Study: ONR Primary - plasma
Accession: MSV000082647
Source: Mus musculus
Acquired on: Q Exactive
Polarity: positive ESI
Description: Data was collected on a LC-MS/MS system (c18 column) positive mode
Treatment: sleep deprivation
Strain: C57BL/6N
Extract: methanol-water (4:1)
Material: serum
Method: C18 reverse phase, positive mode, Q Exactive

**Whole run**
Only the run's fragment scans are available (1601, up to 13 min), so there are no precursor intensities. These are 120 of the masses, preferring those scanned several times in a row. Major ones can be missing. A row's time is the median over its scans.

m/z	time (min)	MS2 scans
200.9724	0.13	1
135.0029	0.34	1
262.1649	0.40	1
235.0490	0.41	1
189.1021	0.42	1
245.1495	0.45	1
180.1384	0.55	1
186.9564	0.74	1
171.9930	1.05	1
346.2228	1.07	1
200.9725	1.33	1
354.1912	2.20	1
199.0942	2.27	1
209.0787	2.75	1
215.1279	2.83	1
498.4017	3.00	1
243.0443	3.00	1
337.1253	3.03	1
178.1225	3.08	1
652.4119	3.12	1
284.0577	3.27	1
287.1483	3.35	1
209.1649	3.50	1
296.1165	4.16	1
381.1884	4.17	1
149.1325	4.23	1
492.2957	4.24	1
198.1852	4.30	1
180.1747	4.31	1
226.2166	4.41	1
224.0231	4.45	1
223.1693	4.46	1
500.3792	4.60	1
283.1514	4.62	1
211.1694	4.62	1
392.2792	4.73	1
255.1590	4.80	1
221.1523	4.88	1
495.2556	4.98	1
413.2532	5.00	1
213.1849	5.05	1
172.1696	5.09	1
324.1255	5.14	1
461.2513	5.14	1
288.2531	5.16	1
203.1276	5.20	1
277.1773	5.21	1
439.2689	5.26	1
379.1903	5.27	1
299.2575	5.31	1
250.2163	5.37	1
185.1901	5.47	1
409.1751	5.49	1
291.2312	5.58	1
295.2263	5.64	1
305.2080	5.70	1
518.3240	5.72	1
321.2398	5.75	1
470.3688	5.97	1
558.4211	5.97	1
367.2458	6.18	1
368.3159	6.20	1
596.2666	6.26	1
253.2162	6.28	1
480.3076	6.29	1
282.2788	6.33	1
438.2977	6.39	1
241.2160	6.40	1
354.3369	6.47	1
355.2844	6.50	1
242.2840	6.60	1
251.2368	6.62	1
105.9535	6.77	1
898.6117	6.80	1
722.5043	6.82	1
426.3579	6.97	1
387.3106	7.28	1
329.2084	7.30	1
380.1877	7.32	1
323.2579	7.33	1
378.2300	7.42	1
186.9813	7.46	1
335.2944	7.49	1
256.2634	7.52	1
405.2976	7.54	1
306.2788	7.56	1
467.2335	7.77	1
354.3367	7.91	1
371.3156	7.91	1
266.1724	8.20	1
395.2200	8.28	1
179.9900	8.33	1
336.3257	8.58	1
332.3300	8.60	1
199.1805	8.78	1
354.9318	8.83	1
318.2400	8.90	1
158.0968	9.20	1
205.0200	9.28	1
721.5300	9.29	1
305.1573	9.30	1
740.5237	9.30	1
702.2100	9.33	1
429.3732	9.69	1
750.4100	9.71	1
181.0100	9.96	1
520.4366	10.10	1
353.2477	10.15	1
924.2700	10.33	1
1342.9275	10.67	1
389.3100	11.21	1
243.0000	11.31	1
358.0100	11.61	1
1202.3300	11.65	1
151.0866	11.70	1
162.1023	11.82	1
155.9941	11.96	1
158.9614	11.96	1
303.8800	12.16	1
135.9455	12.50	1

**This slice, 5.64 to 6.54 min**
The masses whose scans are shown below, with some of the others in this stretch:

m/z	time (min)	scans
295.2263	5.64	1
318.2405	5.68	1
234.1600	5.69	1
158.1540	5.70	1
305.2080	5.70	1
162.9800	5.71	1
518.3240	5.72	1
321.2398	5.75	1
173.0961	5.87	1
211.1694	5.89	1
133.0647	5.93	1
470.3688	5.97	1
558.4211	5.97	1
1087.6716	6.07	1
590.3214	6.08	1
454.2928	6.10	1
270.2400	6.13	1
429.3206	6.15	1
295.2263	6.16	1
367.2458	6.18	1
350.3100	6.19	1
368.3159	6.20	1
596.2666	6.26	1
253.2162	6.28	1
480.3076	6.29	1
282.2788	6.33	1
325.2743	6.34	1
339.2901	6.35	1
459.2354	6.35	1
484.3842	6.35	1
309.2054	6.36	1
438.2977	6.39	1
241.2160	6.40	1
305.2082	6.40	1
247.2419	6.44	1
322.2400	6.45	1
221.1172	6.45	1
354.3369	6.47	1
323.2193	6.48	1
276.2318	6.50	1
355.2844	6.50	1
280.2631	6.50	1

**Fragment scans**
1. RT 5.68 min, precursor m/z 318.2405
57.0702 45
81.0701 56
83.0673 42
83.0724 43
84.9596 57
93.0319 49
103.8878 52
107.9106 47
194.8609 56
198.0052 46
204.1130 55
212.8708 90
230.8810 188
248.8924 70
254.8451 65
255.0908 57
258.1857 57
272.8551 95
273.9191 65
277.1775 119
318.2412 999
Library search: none. No confident formula. Small ions: 81.0701 C6H9+, 57.0702 C4H9+.

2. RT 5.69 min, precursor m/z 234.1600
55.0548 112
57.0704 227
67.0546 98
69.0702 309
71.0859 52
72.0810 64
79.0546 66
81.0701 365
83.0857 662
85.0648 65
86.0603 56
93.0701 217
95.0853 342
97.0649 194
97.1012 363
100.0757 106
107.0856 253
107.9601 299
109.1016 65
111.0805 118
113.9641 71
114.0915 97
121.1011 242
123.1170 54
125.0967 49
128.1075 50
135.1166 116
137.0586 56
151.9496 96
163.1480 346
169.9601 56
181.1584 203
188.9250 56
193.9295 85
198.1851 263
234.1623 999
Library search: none. Candidate ion formulas, none certain: C13H20N3O+, score 0.34. Small ions: 163.1480 C12H19+, 135.1166 C10H15+, 128.1075 C7H14NO+, 125.0967 C8H13O+, 123.1170 C9H15+, 121.1011 C9H13+, 114.0915 C6H12NO+, 111.0805 C7H11O+, 109.1016 C8H13+, 107.0856 C8H11+, 100.0757 C5H10NO+, 97.1012 C7H13+, 97.0649 C6H9O+, 95.0853 C7H11+, 93.0701 C7H9+, 86.0603 C4H8NO+, 85.0648 C5H9O+, 83.0857 C6H11+, 81.0701 C6H9+, 79.0546 C6H7+, 72.0810 C4H10N+, 71.0859 C5H11+, 69.0702 C5H9+, 67.0546 C5H7+, 57.0704 C4H9+, 55.0548 C4H7+.

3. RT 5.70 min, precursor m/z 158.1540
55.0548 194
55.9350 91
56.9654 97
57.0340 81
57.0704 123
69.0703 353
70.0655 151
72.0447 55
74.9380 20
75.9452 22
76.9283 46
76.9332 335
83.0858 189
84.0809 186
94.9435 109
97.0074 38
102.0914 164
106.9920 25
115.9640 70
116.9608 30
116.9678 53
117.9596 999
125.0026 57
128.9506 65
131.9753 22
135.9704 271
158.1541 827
C9H20NO+; most likely C9H19NO as [M+H]+. No structure assigned.

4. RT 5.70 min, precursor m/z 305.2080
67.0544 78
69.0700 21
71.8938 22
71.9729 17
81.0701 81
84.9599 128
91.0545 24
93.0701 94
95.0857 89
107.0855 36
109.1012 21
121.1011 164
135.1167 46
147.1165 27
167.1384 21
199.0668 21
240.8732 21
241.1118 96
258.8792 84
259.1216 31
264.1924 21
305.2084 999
Tentative composition C17H30NaO3+. This ion alone may not settle the call. (p = 0.89).
Peak formulas, by exact mass: 67.0544 C5H7+ | 69.0700 C5H9+ | 81.0701 C6H9+ | 91.0545 C7H7+ | 93.0701 C7H9+ | 95.0857 C7H11+ | 107.0855 C8H11+ (C9H19NaO3 lost) | 109.1012 C8H13+ (C9H17NaO3 lost) | 121.1011 C9H13+ (C8H17NaO3 lost) | 135.1167 C10H15+ (C7H15NaO3 lost) | 147.1165 C11H15+ | 305.2084 C17H30NaO3+ (precursor)

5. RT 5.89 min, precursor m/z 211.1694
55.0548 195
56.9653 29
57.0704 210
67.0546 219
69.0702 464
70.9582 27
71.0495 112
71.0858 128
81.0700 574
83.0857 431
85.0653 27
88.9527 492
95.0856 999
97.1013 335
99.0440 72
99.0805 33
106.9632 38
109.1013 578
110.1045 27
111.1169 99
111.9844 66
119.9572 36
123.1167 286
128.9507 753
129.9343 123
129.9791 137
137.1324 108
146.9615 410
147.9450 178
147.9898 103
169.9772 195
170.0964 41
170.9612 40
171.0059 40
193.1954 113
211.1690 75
The ion is C13H23O2+. (p = 0.99).
Peak formulas, by exact mass: 55.0548 C4H7+ (C9H16O2 lost) | 57.0704 C4H9+ (C9H14O2 lost) | 67.0546 C5H7+ (C8H16O2 lost) | 69.0702 C5H9+ (C8H14O2 lost) | 71.0495 C4H7O+ (C9H16O lost) | 71.0858 C5H11+ (C8H12O2 lost) | 81.0700 C6H9+ (C7H14O2 lost) | 83.0857 C6H11+ (C7H12O2 lost) | 95.0856 C7H11+ (C6H12O2 lost) | 97.1013 C7H13+ (C6H10O2 lost) | 99.0440 C5H7O2+ (C8H16 lost) | 109.1013 C8H13+ (C5H10O2 lost) | 111.1169 C8H15+ (C5H8O2 lost) | 123.1167 C9H15+ (C4H8O2 lost) | 137.1324 C10H17+ (C3H6O2 lost) | 211.1690 C13H23O2+ (precursor)

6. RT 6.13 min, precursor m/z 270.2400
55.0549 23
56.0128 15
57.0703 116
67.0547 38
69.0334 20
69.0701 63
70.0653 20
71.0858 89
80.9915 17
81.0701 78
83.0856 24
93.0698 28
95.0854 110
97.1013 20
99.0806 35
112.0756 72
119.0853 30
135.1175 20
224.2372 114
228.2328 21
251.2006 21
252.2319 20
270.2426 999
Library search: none. No confident formula. Small ions: 70.0653 C4H8N+, 69.0701 C5H9+, 69.0334 C4H5O+, 67.0547 C5H7+, 57.0703 C4H9+, 56.0128 C2H2NO+, 55.0549 C4H7+. Possible markers: 70.0653 (proline immonium).

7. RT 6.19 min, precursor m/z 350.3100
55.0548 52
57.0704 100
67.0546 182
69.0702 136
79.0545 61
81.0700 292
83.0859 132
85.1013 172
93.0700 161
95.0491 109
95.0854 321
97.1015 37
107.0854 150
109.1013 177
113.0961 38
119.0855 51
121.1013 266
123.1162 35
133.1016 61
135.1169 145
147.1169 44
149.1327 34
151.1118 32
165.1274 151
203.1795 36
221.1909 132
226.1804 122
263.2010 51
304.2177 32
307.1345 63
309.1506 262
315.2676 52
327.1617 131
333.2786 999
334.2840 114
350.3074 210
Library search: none. No confident formula. Small ions: 135.1169 C10H15+, 133.1016 C10H13+, 121.1013 C9H13+, 119.0855 C9H11+, 109.1013 C8H13+, 107.0854 C8H11+, 95.0854 C7H11+, 95.0491 C6H7O+, 93.0700 C7H9+, 85.1013 C6H13+, 83.0859 C6H11+, 81.0700 C6H9+, 79.0545 C6H7+, 69.0702 C5H9+, 67.0546 C5H7+, 57.0704 C4H9+, 55.0548 C4H7+.

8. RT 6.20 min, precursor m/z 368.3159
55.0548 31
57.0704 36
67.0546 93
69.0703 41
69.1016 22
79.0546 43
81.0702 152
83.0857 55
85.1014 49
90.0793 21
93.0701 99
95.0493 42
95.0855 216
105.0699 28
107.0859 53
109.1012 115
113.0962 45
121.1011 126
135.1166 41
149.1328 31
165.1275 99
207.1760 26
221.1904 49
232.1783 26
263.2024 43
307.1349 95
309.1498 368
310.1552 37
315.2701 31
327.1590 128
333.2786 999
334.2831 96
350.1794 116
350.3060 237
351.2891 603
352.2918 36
The ion is C22H42NO3+. (p = 1.00).
Peak formulas, by exact mass: 67.0546 C5H7+ | 69.0703 C5H9+ | 79.0546 C6H7+ | 81.0702 C6H9+ | 83.0857 C6H11+ | 85.1014 C6H13+ | 93.0701 C7H9+ | 95.0493 C6H7O+ | 95.0855 C7H11+ | 107.0859 C8H11+ | 109.1012 C8H13+ | 113.0962 C7H13O+ | 121.1011 C9H13+ | 135.1166 C10H15+ | 165.1275 C11H17O+ | 221.1904 C15H25O+ (C7H17NO2 lost) | 333.2786 C22H37O2+ (H2O + NH3 lost) | 350.3060 C22H40NO2+ (H2O lost) | 351.2891 C22H39O3+ (NH3 lost)

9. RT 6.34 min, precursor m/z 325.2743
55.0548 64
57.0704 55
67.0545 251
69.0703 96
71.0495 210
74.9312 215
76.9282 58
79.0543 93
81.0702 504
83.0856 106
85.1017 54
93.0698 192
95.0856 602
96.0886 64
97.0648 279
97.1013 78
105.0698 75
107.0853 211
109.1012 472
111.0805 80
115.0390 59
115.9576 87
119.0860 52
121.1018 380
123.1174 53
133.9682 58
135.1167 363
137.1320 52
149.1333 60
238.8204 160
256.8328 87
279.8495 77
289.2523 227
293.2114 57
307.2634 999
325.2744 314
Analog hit: FA 16:1 | [M+H-H2O]+ | delta +88.0524 | +C4H8O2. Ion formula C20H37O3+. The formula is firmer than the structure.
Peak formulas, by exact mass: 55.0548 C4H7+ | 57.0704 C4H9+ | 67.0545 C5H7+ | 69.0703 C5H9+ | 71.0495 C4H7O+ | 79.0543 C6H7+ | 81.0702 C6H9+ | 83.0856 C6H11+ | 85.1017 C6H13+ | 93.0698 C7H9+ | 95.0856 C7H11+ | 97.0648 C6H9O+ | 97.1013 C7H13+ | 105.0698 C8H9+ | 107.0853 C8H11+ | 109.1012 C8H13+ | 111.0805 C7H11O+ | 119.0860 C9H11+ | 121.1018 C9H13+ | 123.1174 C9H15+ | 135.1167 C10H15+ (C10H22O3 lost) | 137.1320 C10H17+ (C10H20O3 lost) | 149.1333 C11H17+ (C9H20O3 lost) | 307.2634 C20H35O2+ (H2O lost) | 325.2744 C20H37O3+ (precursor)

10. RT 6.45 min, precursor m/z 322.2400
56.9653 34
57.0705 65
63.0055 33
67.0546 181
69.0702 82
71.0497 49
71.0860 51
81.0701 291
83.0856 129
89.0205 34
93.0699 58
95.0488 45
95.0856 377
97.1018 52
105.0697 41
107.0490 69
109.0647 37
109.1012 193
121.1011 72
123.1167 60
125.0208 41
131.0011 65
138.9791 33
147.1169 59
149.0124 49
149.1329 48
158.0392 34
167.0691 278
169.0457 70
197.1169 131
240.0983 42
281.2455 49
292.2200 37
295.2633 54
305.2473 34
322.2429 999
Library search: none. No confident formula. Small ions: 149.1329 C11H17+, 121.1011 C9H13+, 109.1012 C8H13+, 109.0647 C7H9O+, 107.0490 C7H7O+, 105.0697 C8H9+, 97.1018 C7H13+, 95.0856 C7H11+, 93.0699 C7H9+, 83.0856 C6H11+, 81.0701 C6H9+, 71.0860 C5H11+, 71.0497 C4H7O+, 69.0702 C5H9+, 67.0546 C5H7+, 57.0705 C4H9+.

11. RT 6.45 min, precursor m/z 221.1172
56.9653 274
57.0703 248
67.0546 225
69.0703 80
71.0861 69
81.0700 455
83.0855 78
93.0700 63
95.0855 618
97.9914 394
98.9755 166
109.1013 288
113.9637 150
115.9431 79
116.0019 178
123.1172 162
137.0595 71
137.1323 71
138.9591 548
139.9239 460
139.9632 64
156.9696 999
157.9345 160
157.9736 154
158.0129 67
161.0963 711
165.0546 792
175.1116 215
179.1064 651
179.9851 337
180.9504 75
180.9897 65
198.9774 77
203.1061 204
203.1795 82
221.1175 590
The ion is C13H17O3+. (p = 0.93).
Peak formulas, by exact mass: 57.0703 C4H9+ (C9H8O3 lost) | 67.0546 C5H7+ (C8H10O3 lost) | 69.0703 C5H9+ (C8H8O3 lost) | 71.0861 C5H11+ (C8H6O3 lost) | 81.0700 C6H9+ (C7H8O3 lost) | 83.0855 C6H11+ (C7H6O3 lost) | 93.0700 C7H9+ (C6H8O3 lost) | 95.0855 C7H11+ (C6H6O3 lost) | 109.1013 C8H13+ (C5H4O3 lost) | 123.1172 C9H15+ (C4H2O3 lost) | 137.0595 C8H9O2+ (C5H8O lost) | 137.1323 C10H17+ (C3O3 lost) | 161.0963 C11H13O+ (C2H4O2 lost) | 165.0546 C9H9O3+ (C4H8 lost) | 175.1116 C12H15O+ (CH2O2 lost) | 179.1064 C11H15O2+ (C2H2O lost) | 203.1061 C13H15O2+ (H2O lost) | 221.1175 C13H17O3+ (precursor)

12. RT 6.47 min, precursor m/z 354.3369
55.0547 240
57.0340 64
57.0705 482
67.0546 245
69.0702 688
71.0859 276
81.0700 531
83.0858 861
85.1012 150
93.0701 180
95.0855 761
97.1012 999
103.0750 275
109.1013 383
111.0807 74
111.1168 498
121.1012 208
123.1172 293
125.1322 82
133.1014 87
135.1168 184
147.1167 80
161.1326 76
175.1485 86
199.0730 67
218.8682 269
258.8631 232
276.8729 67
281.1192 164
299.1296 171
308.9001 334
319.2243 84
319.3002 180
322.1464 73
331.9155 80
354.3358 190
The ion is C22H44NO2+. (p = 1.00).
Peak formulas, by exact mass: 55.0547 C4H7+ | 57.0340 C3H5O+ | 57.0705 C4H9+ | 67.0546 C5H7+ | 69.0702 C5H9+ | 71.0859 C5H11+ | 81.0700 C6H9+ | 83.0858 C6H11+ | 85.1012 C6H13+ | 93.0701 C7H9+ | 95.0855 C7H11+ | 97.1012 C7H13+ | 103.0750 C5H11O2+ | 109.1013 C8H13+ | 111.0807 C7H11O+ | 111.1168 C8H15+ | 121.1012 C9H13+ | 123.1172 C9H15+ | 125.1322 C9H17+ | 133.1014 C10H13+ | 135.1168 C10H15+ | 147.1167 C11H15+ | 161.1326 C12H17+ | 175.1485 C13H19+ | 319.3002 C22H39O+ (H2O + NH3 lost) | 354.3358 C22H44NO2+ (precursor)

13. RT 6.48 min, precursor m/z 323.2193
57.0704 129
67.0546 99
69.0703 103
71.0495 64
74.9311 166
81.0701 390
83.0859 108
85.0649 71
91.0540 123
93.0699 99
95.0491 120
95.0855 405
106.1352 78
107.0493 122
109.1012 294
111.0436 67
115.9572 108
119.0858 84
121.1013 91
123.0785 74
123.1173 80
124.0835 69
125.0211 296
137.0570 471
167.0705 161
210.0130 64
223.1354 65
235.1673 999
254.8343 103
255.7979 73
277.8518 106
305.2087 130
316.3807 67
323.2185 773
C17H32NaO4+; most likely C17H32O4 as [M+Na]+. No structure assigned. (p = 0.70).
Peak formulas, by exact mass: 57.0704 C4H9+ | 67.0546 C5H7+ | 69.0703 C5H9+ | 71.0495 C4H7O+ | 81.0701 C6H9+ | 83.0859 C6H11+ | 85.0649 C5H9O+ | 91.0540 C7H7+ | 93.0699 C7H9+ | 95.0491 C6H7O+ | 95.0855 C7H11+ | 107.0493 C7H7O+ | 109.1012 C8H13+ | 111.0436 C6H7O2+ | 119.0858 C9H11+ | 121.1013 C9H13+ | 123.0785 C6H12NaO+ | 123.1173 C9H15+ | 125.0211 C4H6NaO3+ (C13H26O lost) | 137.0570 C6H10NaO2+ (C11H22O2 lost) | 235.1673 C13H24NaO2+ (C4H8O2 lost) | 305.2087 C17H30NaO3+ (H2O lost) | 323.2185 C17H32NaO4+ (precursor)

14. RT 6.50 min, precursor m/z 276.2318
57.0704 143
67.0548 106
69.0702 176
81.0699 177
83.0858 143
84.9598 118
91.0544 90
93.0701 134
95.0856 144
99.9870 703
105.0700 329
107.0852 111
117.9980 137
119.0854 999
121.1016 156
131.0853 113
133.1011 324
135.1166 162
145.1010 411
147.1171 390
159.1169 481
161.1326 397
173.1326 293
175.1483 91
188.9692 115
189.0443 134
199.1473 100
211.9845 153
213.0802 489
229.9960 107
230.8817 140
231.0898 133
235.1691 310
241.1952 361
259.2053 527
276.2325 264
Tentative composition C18H30NO+. (p = 0.78).
Peak formulas, by exact mass: 57.0704 C4H9+ | 67.0548 C5H7+ | 69.0702 C5H9+ | 81.0699 C6H9+ (C12H21NO lost) | 83.0858 C6H11+ (C12H19NO lost) | 91.0544 C7H7+ (C11H23NO lost) | 93.0701 C7H9+ (C11H21NO lost) | 95.0856 C7H11+ (C11H19NO lost) | 105.0700 C8H9+ (C10H21NO lost) | 107.0852 C8H11+ (C10H19NO lost) | 119.0854 C9H11+ (C9H19NO lost) | 121.1016 C9H13+ (C9H17NO lost) | 131.0853 C10H11+ (C8H19NO lost) | 133.1011 C10H13+ (C8H17NO lost) | 135.1166 C10H15+ (C8H15NO lost) | 145.1010 C11H13+ (C7H17NO lost) | 147.1171 C11H15+ (C7H15NO lost) | 159.1169 C12H15+ (C6H15NO lost) | 161.1326 C12H17+ (C6H13NO lost) | 173.1326 C13H17+ (C5H13NO lost) | 175.1483 C13H19+ (C5H11NO lost) | 199.1473 C15H19+ | 241.1952 C18H25+ (H2O + NH3 lost) | 259.2053 C18H27O+ (NH3 lost) | 276.2325 C18H30NO+ (precursor)

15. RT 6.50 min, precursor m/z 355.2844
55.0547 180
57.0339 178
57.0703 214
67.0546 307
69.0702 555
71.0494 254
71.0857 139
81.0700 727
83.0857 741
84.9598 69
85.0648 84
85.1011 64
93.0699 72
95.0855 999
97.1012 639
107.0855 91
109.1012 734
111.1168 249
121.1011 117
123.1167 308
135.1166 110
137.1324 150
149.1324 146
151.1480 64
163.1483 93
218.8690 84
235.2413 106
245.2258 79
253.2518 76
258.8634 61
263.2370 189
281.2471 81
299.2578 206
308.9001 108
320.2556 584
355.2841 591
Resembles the [M+H-H2O]+ spectrum of MG 18:1 (m/z 339.2894); the precursor differs by +O. That gives C21H39O4+. Suggests an extra oxygen (hydroxylated or oxidized form). The formula is firmer than the structure.
Peak formulas, by exact mass: 55.0547 C4H7+ | 57.0339 C3H5O+ | 57.0703 C4H9+ | 67.0546 C5H7+ | 69.0702 C5H9+ | 71.0494 C4H7O+ | 71.0857 C5H11+ | 81.0700 C6H9+ | 83.0857 C6H11+ | 85.0648 C5H9O+ | 85.1011 C6H13+ | 93.0699 C7H9+ | 95.0855 C7H11+ | 97.1012 C7H13+ | 107.0855 C8H11+ | 109.1012 C8H13+ | 111.1168 C8H15+ | 121.1011 C9H13+ | 123.1167 C9H15+ | 135.1166 C10H15+ | 137.1324 C10H17+ | 149.1324 C11H17+ | 151.1480 C11H19+ | 163.1483 C12H19+ (C9H20O4 lost) | 263.2370 C18H31O+ (C3H8O3 lost) | 281.2471 C18H33O2+ (C3H6O2 lost) | 355.2841 C21H39O4+ (precursor)

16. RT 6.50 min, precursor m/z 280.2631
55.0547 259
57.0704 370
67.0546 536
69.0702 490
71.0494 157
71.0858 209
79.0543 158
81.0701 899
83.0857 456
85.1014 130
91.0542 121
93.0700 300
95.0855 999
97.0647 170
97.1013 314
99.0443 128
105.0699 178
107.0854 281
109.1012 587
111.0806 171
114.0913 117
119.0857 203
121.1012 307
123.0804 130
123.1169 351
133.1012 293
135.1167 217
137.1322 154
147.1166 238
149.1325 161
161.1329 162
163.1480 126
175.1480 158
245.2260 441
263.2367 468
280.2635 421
The ion is C18H34NO+. (p = 1.00). Class: Fatty Acyls.
Peak formulas, by exact mass: 55.0547 C4H7+ | 57.0704 C4H9+ | 67.0546 C5H7+ | 69.0702 C5H9+ | 71.0494 C4H7O+ | 71.0858 C5H11+ | 79.0543 C6H7+ | 81.0701 C6H9+ (C12H25NO lost) | 83.0857 C6H11+ (C12H23NO lost) | 85.1014 C6H13+ (C12H21NO lost) | 91.0542 C7H7+ | 93.0700 C7H9+ (C11H25NO lost) | 95.0855 C7H11+ (C11H23NO lost) | 97.0647 C6H9O+ (C12H25N lost) | 97.1013 C7H13+ (C11H21NO lost) | 105.0699 C8H9+ | 107.0854 C8H11+ (C10H23NO lost) | 109.1012 C8H13+ (C10H21NO lost) | 111.0806 C7H11O+ (C11H23N lost) | 114.0913 C6H12NO+ (C12H22 lost) | 119.0857 C9H11+ | 121.1012 C9H13+ (C9H21NO lost) | 123.0804 C8H11O+ (C10H23N lost) | 123.1169 C9H15+ (C9H19NO lost) | 133.1012 C10H13+ | 135.1167 C10H15+ (C8H19NO lost) | 137.1322 C10H17+ (C8H17NO lost) | 147.1166 C11H15+ | 149.1325 C11H17+ (C7H17NO lost) | 163.1480 C12H19+ (C6H15NO lost) | 245.2260 C18H29+ (H2O + NH3 lost) | 263.2367 C18H31O+ (NH3 lost) | 280.2635 C18H34NO+ (precursor)

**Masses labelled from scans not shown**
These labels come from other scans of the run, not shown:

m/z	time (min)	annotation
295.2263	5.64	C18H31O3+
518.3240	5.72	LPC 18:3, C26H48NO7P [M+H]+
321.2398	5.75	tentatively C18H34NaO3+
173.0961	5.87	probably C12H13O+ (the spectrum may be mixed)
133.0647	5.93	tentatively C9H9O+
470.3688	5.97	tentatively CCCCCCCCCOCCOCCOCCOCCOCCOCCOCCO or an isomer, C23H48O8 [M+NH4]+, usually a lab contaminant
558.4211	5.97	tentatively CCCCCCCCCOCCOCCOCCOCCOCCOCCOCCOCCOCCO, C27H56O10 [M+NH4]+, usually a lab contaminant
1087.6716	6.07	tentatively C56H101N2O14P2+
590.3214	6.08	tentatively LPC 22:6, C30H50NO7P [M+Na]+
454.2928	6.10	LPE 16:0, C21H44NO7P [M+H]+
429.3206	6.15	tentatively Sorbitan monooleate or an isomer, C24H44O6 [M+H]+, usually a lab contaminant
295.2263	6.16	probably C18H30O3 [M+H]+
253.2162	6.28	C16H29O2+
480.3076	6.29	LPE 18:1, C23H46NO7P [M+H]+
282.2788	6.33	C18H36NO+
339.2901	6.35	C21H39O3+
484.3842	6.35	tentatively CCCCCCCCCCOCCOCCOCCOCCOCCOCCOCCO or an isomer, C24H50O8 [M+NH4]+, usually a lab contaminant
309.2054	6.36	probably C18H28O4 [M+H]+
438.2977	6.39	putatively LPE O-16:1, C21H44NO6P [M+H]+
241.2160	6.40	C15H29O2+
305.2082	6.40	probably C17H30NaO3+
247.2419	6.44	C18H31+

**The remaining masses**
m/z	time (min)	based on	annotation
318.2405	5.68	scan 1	no label
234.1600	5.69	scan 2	no label
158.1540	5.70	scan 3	probably C9H19NO [M+H]+
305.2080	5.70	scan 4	tentatively C17H30NaO3+
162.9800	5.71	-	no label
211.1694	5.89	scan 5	C13H23O2+
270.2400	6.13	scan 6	no label
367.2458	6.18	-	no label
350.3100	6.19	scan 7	no label
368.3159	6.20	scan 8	C22H42NO3+
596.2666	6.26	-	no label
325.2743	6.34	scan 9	C20H37O3+
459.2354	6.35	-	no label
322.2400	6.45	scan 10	no label
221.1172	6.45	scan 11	C13H17O3+
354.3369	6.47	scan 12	C22H44NO2+
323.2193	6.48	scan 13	probably C17H32O4 [M+Na]+
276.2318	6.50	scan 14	tentatively C18H30NO+
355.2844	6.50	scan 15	C21H39O4+
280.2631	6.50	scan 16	C18H34NO+